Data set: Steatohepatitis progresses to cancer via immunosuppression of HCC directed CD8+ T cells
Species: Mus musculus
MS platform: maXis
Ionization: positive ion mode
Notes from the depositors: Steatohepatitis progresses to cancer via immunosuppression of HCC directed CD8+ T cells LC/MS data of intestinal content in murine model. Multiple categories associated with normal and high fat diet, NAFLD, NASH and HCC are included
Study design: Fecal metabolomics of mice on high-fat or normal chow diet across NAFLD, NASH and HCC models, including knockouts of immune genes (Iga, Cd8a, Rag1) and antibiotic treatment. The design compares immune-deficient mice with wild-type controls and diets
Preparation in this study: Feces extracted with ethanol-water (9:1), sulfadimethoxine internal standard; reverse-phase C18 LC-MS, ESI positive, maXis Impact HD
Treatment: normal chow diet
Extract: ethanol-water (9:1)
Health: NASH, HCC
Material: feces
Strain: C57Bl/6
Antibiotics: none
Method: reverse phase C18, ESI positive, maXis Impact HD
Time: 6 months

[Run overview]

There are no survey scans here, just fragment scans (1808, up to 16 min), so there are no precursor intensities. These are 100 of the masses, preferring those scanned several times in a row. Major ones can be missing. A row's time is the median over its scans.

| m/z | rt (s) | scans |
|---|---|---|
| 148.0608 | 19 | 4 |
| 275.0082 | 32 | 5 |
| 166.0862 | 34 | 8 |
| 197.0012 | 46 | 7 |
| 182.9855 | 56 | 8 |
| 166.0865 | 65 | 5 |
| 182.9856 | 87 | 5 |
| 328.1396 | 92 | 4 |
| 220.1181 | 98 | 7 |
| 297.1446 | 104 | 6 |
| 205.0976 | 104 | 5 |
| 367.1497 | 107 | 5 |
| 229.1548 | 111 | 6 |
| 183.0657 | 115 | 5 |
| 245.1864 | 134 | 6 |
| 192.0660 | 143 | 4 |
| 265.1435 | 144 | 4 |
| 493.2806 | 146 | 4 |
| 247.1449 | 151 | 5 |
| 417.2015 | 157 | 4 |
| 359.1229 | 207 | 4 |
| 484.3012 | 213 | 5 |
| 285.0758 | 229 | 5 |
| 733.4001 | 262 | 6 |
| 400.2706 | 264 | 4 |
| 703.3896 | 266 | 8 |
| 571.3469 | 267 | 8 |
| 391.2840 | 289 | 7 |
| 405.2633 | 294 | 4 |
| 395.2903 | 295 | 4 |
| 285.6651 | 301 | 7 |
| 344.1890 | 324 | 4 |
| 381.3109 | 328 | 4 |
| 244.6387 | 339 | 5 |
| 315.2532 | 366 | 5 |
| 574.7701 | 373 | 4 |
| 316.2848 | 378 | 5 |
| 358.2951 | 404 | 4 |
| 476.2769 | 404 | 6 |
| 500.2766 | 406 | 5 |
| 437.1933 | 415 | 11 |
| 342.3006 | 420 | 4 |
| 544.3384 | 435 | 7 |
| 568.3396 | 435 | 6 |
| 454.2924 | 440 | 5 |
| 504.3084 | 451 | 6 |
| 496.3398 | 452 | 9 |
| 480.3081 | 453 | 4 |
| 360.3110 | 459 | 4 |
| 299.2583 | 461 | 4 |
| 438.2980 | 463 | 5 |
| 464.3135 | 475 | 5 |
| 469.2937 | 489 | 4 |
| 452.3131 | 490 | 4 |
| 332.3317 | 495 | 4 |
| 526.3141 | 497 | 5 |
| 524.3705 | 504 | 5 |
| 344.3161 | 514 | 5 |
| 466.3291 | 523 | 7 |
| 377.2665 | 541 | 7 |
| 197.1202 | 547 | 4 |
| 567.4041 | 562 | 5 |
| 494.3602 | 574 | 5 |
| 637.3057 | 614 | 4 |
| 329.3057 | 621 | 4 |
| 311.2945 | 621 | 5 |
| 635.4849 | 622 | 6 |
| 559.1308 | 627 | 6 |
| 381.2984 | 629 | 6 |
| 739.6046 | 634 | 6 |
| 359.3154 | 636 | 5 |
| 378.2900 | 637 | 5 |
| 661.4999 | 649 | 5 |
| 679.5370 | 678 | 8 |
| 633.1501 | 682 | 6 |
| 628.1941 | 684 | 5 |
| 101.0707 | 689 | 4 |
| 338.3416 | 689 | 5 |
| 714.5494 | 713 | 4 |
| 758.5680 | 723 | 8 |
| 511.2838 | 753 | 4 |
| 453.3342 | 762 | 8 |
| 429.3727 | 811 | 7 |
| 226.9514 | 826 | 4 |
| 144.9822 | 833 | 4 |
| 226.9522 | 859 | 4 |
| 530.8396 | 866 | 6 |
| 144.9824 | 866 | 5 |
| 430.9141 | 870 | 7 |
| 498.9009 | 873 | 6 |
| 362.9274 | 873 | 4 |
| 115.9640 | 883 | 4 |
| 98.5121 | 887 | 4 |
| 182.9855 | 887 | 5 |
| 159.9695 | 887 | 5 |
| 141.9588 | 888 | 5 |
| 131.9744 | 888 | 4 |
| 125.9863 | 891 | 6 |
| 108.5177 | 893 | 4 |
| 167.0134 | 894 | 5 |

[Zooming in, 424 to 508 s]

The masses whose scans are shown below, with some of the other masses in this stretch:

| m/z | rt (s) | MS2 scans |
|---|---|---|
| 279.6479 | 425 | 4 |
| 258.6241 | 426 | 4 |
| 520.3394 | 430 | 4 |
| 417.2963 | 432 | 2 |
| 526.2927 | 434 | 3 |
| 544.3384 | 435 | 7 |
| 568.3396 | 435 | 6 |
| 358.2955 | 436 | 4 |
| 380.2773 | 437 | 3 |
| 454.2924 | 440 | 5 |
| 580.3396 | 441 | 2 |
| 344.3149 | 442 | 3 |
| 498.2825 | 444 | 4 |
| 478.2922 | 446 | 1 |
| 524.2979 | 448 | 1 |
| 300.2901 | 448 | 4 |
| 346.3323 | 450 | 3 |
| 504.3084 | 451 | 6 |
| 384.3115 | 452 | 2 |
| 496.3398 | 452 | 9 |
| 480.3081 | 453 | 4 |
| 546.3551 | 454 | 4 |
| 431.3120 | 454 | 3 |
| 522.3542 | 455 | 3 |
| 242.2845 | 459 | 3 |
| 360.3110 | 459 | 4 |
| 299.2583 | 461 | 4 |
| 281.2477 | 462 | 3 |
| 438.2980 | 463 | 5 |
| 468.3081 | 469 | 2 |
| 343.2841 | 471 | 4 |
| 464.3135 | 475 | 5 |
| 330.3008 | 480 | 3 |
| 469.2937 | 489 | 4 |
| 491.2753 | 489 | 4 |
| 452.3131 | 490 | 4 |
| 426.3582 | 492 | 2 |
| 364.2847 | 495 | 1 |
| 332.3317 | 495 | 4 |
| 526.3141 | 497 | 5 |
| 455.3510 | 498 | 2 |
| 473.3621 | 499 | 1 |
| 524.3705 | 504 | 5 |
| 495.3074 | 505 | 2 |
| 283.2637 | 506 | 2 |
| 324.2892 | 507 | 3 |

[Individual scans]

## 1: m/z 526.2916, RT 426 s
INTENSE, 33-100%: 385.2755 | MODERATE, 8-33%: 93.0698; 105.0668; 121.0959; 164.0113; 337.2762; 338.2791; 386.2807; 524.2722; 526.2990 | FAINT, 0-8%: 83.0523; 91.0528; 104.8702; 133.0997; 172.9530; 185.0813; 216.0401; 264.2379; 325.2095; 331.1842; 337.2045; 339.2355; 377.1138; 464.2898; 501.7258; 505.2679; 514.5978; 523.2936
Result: Lipid: LPE 22:6 (C27H44NO7P, [M+H]+).
Peaks:
m/z 91.0528 C7H7+
m/z 93.0698 C7H9+
m/z 133.0997 C10H13+
m/z 185.0813 C9H13O4+
m/z 216.0401 C8H11NO4P+
m/z 385.2755 C25H37O3+
m/z 464.2898 C26H43NO4P+ loss of CH2O3

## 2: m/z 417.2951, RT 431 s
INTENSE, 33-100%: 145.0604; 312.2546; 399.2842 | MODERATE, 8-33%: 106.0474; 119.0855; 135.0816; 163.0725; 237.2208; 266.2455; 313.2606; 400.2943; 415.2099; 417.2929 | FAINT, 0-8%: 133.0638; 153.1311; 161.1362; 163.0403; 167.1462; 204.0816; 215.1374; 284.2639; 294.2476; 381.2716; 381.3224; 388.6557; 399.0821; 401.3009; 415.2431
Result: Likely formula C21H40N2O6 ([M+H]+, ion C21H41N2O6+).
Peaks:
m/z 119.0855 C9H11+
m/z 133.0638 C9H9O+
m/z 135.0816 C9H11O+
m/z 145.0604 C5H9N2O3+
m/z 163.0403 C9H7O3+
m/z 163.0725 C5H11N2O4+
m/z 215.1374 C10H19N2O3+
m/z 237.2208 C16H29O+
m/z 266.2455 C17H32NO+
m/z 312.2546 C18H34NO3+
m/z 381.2716 C21H37N2O4+ loss of 2 H2O
m/z 399.2842 C21H39N2O5+ loss of H2O
m/z 417.2929 C21H41N2O6+ precursor
Chance of each structure for C21H40N2O6 [M+H]+:
CCCCCCCCCCCCCC(O)CC(=O)NCC(=O)NC(CO)C(=O)O (in silico), p=0.20
CC(C)CCCCCCCCCCC(O)CC(=O)NCC(=O)NC(CO)C(=O)O (in silico), p=0.04
not listed, p=0.76

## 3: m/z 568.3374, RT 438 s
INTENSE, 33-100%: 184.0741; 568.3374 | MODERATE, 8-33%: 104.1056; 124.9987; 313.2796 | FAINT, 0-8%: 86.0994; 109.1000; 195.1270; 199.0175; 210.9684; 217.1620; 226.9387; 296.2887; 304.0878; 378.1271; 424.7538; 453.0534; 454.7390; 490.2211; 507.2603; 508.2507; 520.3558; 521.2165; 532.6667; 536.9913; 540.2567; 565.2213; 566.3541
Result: LPC 22:6, C30H50NO7P, [M+H]+; lysophosphatidylcholine by its class-specific fragments.
Peaks:
m/z 104.1056 C5H14NO+
m/z 109.1000 C8H13+
m/z 124.9987 C2H6O4P+
m/z 568.3374 C30H51NO7P+ precursor

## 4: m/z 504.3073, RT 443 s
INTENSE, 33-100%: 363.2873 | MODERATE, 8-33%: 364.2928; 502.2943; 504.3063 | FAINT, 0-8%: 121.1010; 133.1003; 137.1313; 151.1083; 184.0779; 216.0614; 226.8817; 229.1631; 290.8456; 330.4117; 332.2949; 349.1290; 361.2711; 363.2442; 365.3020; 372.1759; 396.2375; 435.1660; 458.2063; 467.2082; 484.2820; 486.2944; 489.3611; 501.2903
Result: Composition C25H47NO7P+; not identified further.
Peaks:
m/z 121.1010 C9H13+
m/z 137.1313 C10H17+
m/z 216.0614 C5H15NO6P+
m/z 332.2949 C22H38NO+
m/z 361.2711 C23H37O3+
m/z 363.2873 C23H39O3+
m/z 504.3063 C25H47NO7P+ precursor

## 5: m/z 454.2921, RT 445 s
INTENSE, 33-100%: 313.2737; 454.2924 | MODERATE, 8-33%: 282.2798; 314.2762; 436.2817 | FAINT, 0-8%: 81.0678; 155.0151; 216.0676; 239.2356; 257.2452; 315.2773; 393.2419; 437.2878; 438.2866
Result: Level 3: LPE 16:0 | C21H44NO7P | [M+H]+.
Peaks:
m/z 282.2798 C18H36NO+
m/z 313.2737 C19H37O3+
m/z 393.2419 C19H38O6P+ loss of C2H7NO
m/z 436.2817 C21H43NO6P+ loss of H2O
m/z 454.2924 C21H45NO7P+ precursor

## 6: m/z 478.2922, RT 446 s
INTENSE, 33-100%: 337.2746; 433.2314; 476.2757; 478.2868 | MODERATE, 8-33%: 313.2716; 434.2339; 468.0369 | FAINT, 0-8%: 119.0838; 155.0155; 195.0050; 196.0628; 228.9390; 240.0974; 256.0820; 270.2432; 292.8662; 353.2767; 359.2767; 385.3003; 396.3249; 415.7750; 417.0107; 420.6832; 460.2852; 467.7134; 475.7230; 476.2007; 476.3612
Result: [M+H]+ of LPE 18:2, C23H44NO7P (rule-based lipid annotation).
Peaks:
m/z 119.0838 C9H11+
m/z 195.0050 C5H8O6P+
m/z 240.0974 C8H19NO5P+
m/z 270.2432 C16H32NO2+
m/z 313.2716 C19H37O3+
m/z 337.2746 C21H37O3+
m/z 433.2314 C21H38O7P+ loss of C2H7N
m/z 434.2339 C20H37NO7P+ loss of C3H8
m/z 460.2852 C23H43NO6P+ loss of H2O

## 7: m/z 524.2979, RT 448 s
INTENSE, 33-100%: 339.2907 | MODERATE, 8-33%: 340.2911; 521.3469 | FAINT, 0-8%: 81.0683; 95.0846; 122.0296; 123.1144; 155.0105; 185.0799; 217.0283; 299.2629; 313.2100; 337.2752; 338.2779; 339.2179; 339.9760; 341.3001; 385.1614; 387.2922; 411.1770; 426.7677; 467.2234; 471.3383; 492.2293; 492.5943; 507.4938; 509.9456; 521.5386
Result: Composition C24H47NO9P+; not identified further. Likely class: Glycerophospholipids.
Peaks:
m/z 81.0683 C6H9+
m/z 95.0846 C7H11+
m/z 185.0799 C9H13O4+
m/z 337.2752 C21H37O3+
m/z 339.2907 C21H39O3+
m/z 385.1614 C15H30O9P+
m/z 411.1770 C17H32O9P+

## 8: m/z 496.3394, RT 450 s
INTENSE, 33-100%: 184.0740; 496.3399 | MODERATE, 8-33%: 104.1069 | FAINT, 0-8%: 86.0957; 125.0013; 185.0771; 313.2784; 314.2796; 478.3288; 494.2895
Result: lysophosphatidylcholine; LPC 16:0; C24H50NO7P; [M+H]+.
Peaks:
m/z 104.1069 C5H14NO+
m/z 125.0013 C2H6O4P+
m/z 478.3288 C24H49NO6P+ loss of H2O
m/z 496.3399 C24H51NO7P+ precursor

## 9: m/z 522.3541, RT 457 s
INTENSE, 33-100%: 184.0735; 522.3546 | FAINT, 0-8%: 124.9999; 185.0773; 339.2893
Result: Composition C26H53NO7P+; not identified further. Likely class: Glycerophospholipids.
Peaks:
m/z 124.9999 C2H6O4P+
m/z 184.0735 C5H15NO4P+
m/z 339.2893 C21H39O3+
m/z 522.3546 C26H53NO7P+ precursor

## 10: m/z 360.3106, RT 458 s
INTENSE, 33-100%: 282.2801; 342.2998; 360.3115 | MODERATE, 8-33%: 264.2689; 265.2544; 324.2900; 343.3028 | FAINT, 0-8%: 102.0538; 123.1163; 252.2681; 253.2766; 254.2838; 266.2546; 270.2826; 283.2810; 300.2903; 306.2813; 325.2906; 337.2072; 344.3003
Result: C20H41NO4, [M+H]+: Cer 20:0;O3 or an isomer (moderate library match). (ceramide).
Peaks:
m/z 102.0538 C4H8NO2+
m/z 252.2681 C17H34N+
m/z 254.2838 C17H36N+
m/z 264.2689 C18H34N+
m/z 265.2544 C18H33O+
m/z 282.2801 C18H36NO+ loss of C2H6O3
m/z 300.2903 C18H38NO2+ loss of C2H4O2
m/z 306.2813 C20H36NO+ loss of 3 H2O
m/z 324.2900 C20H38NO2+ loss of 2 H2O
m/z 342.2998 C20H40NO3+ loss of H2O
m/z 360.3115 C20H42NO4+ precursor

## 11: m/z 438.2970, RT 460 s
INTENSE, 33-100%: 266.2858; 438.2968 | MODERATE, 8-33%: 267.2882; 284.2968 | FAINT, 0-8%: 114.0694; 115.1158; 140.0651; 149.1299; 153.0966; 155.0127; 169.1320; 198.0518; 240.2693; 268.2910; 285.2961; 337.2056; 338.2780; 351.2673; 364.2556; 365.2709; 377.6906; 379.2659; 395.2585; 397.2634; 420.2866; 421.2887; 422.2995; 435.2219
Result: Likely formula C21H44NO6P ([M+H]+, ion C21H45NO6P+). Likely class: Glycerophospholipids.
Peaks:
m/z 198.0518 C5H13NO5P+
m/z 266.2858 C18H36N+
m/z 284.2968 C18H38NO+
m/z 395.2585 C19H40O6P+ loss of C2H5N
m/z 420.2866 C21H43NO5P+ loss of H2O
m/z 438.2968 C21H45NO6P+ precursor

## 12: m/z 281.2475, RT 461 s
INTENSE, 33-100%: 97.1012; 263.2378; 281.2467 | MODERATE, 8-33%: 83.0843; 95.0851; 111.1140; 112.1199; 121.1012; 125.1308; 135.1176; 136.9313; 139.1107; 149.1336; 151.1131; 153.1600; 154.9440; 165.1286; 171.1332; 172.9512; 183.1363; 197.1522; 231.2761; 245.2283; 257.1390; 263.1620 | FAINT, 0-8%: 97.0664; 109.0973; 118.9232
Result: Composition C18H33O2+; not identified further.
Peaks:
m/z 83.0843 C6H11+
m/z 95.0851 C7H11+
m/z 97.0664 C6H9O+
m/z 97.1012 C7H13+
m/z 121.1012 C9H13+
m/z 125.1308 C9H17+
m/z 135.1176 C10H15+
m/z 139.1107 C9H15O+
m/z 149.1336 C11H17+
m/z 151.1131 C10H15O+
m/z 165.1286 C11H17O+
m/z 183.1363 C11H19O2+ loss of C7H14
m/z 197.1522 C12H21O2+ loss of C6H12
m/z 245.2283 C18H29+ loss of 2 H2O
m/z 263.2378 C18H31O+ loss of H2O
m/z 281.2467 C18H33O2+ precursor

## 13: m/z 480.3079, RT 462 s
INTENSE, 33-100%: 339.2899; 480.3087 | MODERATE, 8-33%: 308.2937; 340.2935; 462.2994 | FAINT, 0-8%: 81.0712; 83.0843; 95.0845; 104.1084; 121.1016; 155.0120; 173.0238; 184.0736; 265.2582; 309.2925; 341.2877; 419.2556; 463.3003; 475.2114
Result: LPE 18:1, C23H46NO7P, [M+H]+; lysophosphatidylethanolamine by its class-specific fragments.
Peaks:
m/z 308.2937 C20H38NO+
m/z 339.2899 C21H39O3+
m/z 462.2994 C23H45NO6P+ loss of H2O
m/z 480.3087 C23H47NO7P+ precursor

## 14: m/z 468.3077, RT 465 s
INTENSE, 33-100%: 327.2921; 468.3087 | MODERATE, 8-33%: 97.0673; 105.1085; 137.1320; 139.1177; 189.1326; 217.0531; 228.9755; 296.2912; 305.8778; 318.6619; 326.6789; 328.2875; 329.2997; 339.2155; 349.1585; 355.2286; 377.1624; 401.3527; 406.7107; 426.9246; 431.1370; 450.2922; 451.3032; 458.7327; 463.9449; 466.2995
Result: Fragments are those of a lysophosphatidylethanolamine. Mass fits LPE 17:0, C22H46NO7P, as [M+H]+. The spectrum gives chain length, not branching or attachment site.
Peaks:
m/z 137.1320 C10H17+
m/z 327.2921 C20H39O3+
m/z 468.3087 C22H47NO7P+ precursor

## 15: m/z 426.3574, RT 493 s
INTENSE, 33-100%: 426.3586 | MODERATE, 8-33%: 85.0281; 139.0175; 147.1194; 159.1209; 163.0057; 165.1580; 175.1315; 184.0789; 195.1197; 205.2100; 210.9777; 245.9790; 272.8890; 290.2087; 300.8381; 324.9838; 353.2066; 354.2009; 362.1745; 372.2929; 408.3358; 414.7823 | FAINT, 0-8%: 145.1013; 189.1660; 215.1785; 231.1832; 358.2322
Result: Composition C25H48NO4+; not identified further. This scan alone may not settle the call.

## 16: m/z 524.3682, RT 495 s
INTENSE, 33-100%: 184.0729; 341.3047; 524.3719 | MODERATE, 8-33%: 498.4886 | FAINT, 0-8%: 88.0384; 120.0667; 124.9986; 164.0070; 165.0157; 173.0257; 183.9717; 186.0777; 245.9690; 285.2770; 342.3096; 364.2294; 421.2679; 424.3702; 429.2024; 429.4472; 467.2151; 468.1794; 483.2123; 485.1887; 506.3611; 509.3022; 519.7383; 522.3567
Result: Tentative composition C26H55NO7P+. Likely class: Glycerophospholipids.
Peaks:
m/z 88.0384 C3H6NO2+
m/z 124.9986 C2H6O4P+
m/z 184.0729 C5H15NO4P+
m/z 285.2770 C18H37O2+
m/z 341.3047 C21H41O3+
m/z 421.2679 C21H42O6P+
m/z 506.3611 C26H53NO6P+ loss of H2O
m/z 524.3719 C26H55NO7P+ precursor

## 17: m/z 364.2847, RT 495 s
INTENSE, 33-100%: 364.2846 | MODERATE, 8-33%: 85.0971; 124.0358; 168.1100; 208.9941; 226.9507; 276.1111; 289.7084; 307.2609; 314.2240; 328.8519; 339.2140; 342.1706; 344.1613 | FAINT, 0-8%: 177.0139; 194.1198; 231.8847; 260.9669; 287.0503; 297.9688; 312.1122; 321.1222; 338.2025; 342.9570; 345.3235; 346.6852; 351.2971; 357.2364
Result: Composition C20H39NNaO3+; not identified further. This ion alone may not settle the call.

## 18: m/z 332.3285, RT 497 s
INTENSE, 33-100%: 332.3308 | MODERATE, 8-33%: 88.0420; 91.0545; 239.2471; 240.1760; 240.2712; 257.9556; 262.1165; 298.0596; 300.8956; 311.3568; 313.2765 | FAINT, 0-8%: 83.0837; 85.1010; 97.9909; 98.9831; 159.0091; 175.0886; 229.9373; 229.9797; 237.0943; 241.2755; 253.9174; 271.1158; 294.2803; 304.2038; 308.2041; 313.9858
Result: Composition C23H42N+; not identified further. This scan alone may not settle the call.

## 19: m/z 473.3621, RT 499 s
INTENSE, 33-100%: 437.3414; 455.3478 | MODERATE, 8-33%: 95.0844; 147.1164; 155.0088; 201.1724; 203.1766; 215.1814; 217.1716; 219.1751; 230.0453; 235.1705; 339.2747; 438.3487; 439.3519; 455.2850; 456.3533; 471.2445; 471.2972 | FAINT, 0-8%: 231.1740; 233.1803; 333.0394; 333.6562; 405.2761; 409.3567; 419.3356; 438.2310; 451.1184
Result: Composition C30H49O4+; not identified further.
Peaks:
m/z 95.0844 C7H11+
m/z 147.1164 C11H15+
m/z 215.1814 C16H23+
m/z 219.1751 C15H23O+
m/z 231.1740 C16H23O+
m/z 235.1705 C15H23O2+
m/z 437.3414 C30H45O2+ loss of 2 H2O
m/z 455.3478 C30H47O3+ loss of H2O

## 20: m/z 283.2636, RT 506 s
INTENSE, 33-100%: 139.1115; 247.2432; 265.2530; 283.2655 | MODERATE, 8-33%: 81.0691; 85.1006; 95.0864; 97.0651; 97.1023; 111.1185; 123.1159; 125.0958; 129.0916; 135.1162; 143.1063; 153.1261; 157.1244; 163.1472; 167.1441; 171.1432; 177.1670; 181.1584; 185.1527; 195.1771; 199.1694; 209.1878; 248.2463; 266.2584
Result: Composition C18H35O2+; not identified further.
Peaks:
m/z 81.0691 C6H9+
m/z 85.1006 C6H13+
m/z 95.0864 C7H11+
m/z 97.0651 C6H9O+
m/z 97.1023 C7H13+
m/z 111.1185 C8H15+
m/z 123.1159 C9H15+
m/z 125.0958 C8H13O+
m/z 129.0916 C7H13O2+
m/z 135.1162 C10H15+
m/z 139.1115 C9H15O+
m/z 143.1063 C8H15O2+
m/z 153.1261 C10H17O+
m/z 167.1441 C11H19O+
m/z 181.1584 C12H21O+
m/z 185.1527 C11H21O2+ loss of C7H14
m/z 199.1694 C12H23O2+ loss of C6H12
m/z 209.1878 C14H25O+ loss of C4H10O
m/z 247.2432 C18H31+ loss of 2 H2O
m/z 265.2530 C18H33O+ loss of H2O
m/z 283.2655 C18H35O2+ precursor

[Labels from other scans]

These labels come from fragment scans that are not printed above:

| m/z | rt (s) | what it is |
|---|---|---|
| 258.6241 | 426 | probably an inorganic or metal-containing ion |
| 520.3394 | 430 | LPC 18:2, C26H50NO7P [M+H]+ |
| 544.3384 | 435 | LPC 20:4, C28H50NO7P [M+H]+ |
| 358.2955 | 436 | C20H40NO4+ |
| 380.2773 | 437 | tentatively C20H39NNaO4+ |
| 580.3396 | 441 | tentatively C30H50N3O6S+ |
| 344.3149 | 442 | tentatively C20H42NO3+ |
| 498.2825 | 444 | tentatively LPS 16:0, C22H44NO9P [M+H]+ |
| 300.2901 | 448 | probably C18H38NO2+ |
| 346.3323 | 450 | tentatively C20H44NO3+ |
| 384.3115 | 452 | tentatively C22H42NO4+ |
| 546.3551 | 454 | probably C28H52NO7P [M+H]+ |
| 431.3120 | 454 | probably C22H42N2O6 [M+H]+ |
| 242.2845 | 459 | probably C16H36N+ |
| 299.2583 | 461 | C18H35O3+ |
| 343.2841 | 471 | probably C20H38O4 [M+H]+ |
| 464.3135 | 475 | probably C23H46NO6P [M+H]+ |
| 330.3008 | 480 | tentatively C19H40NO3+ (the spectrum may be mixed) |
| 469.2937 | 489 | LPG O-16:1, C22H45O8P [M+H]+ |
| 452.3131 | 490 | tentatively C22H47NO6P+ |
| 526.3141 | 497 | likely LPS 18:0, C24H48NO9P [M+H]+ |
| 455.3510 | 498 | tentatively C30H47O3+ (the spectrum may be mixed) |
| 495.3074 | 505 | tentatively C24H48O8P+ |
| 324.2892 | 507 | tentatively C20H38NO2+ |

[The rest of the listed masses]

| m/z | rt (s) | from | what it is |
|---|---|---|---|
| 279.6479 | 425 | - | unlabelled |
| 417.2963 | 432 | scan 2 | probably C21H40N2O6 [M+H]+ |
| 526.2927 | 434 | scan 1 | LPE 22:6, C27H44NO7P [M+H]+ |
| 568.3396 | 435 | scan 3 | LPC 22:6, C30H50NO7P [M+H]+ |
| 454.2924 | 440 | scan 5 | LPE 16:0, C21H44NO7P [M+H]+ |
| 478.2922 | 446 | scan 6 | LPE 18:2, C23H44NO7P [M+H]+ |
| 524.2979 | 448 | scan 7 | C24H47NO9P+ |
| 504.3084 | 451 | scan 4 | C25H47NO7P+ |
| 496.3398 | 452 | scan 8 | LPC 16:0, C24H50NO7P [M+H]+ |
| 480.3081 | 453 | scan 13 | LPE 18:1, C23H46NO7P [M+H]+ |
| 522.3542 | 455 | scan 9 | C26H53NO7P+ |
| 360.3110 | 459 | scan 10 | tentatively Cer 20:0;O3 or an isomer, C20H41NO4 [M+H]+ |
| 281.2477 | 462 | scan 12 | C18H33O2+ |
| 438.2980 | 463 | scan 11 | probably C21H44NO6P [M+H]+ |
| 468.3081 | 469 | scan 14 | LPE 17:0, C22H46NO7P [M+H]+ |
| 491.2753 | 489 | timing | probably [M+Na]+ of the molecule that gives 469.2937 (LPG O-16:1) |
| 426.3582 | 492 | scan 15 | probably C25H48NO4+ |
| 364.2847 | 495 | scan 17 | probably C20H39NNaO3+ |
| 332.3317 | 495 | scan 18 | probably C23H42N+ |
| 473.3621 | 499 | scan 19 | C30H49O4+ |
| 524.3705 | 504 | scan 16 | tentatively C26H55NO7P+ |
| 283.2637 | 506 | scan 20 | C18H35O2+ |

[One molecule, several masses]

- At 489 s, 2 masses probably come from one molecule, LPG O-16:1 (C22H45O8P): 469.2937 [M+H]+ and 491.2753 [M+Na]+.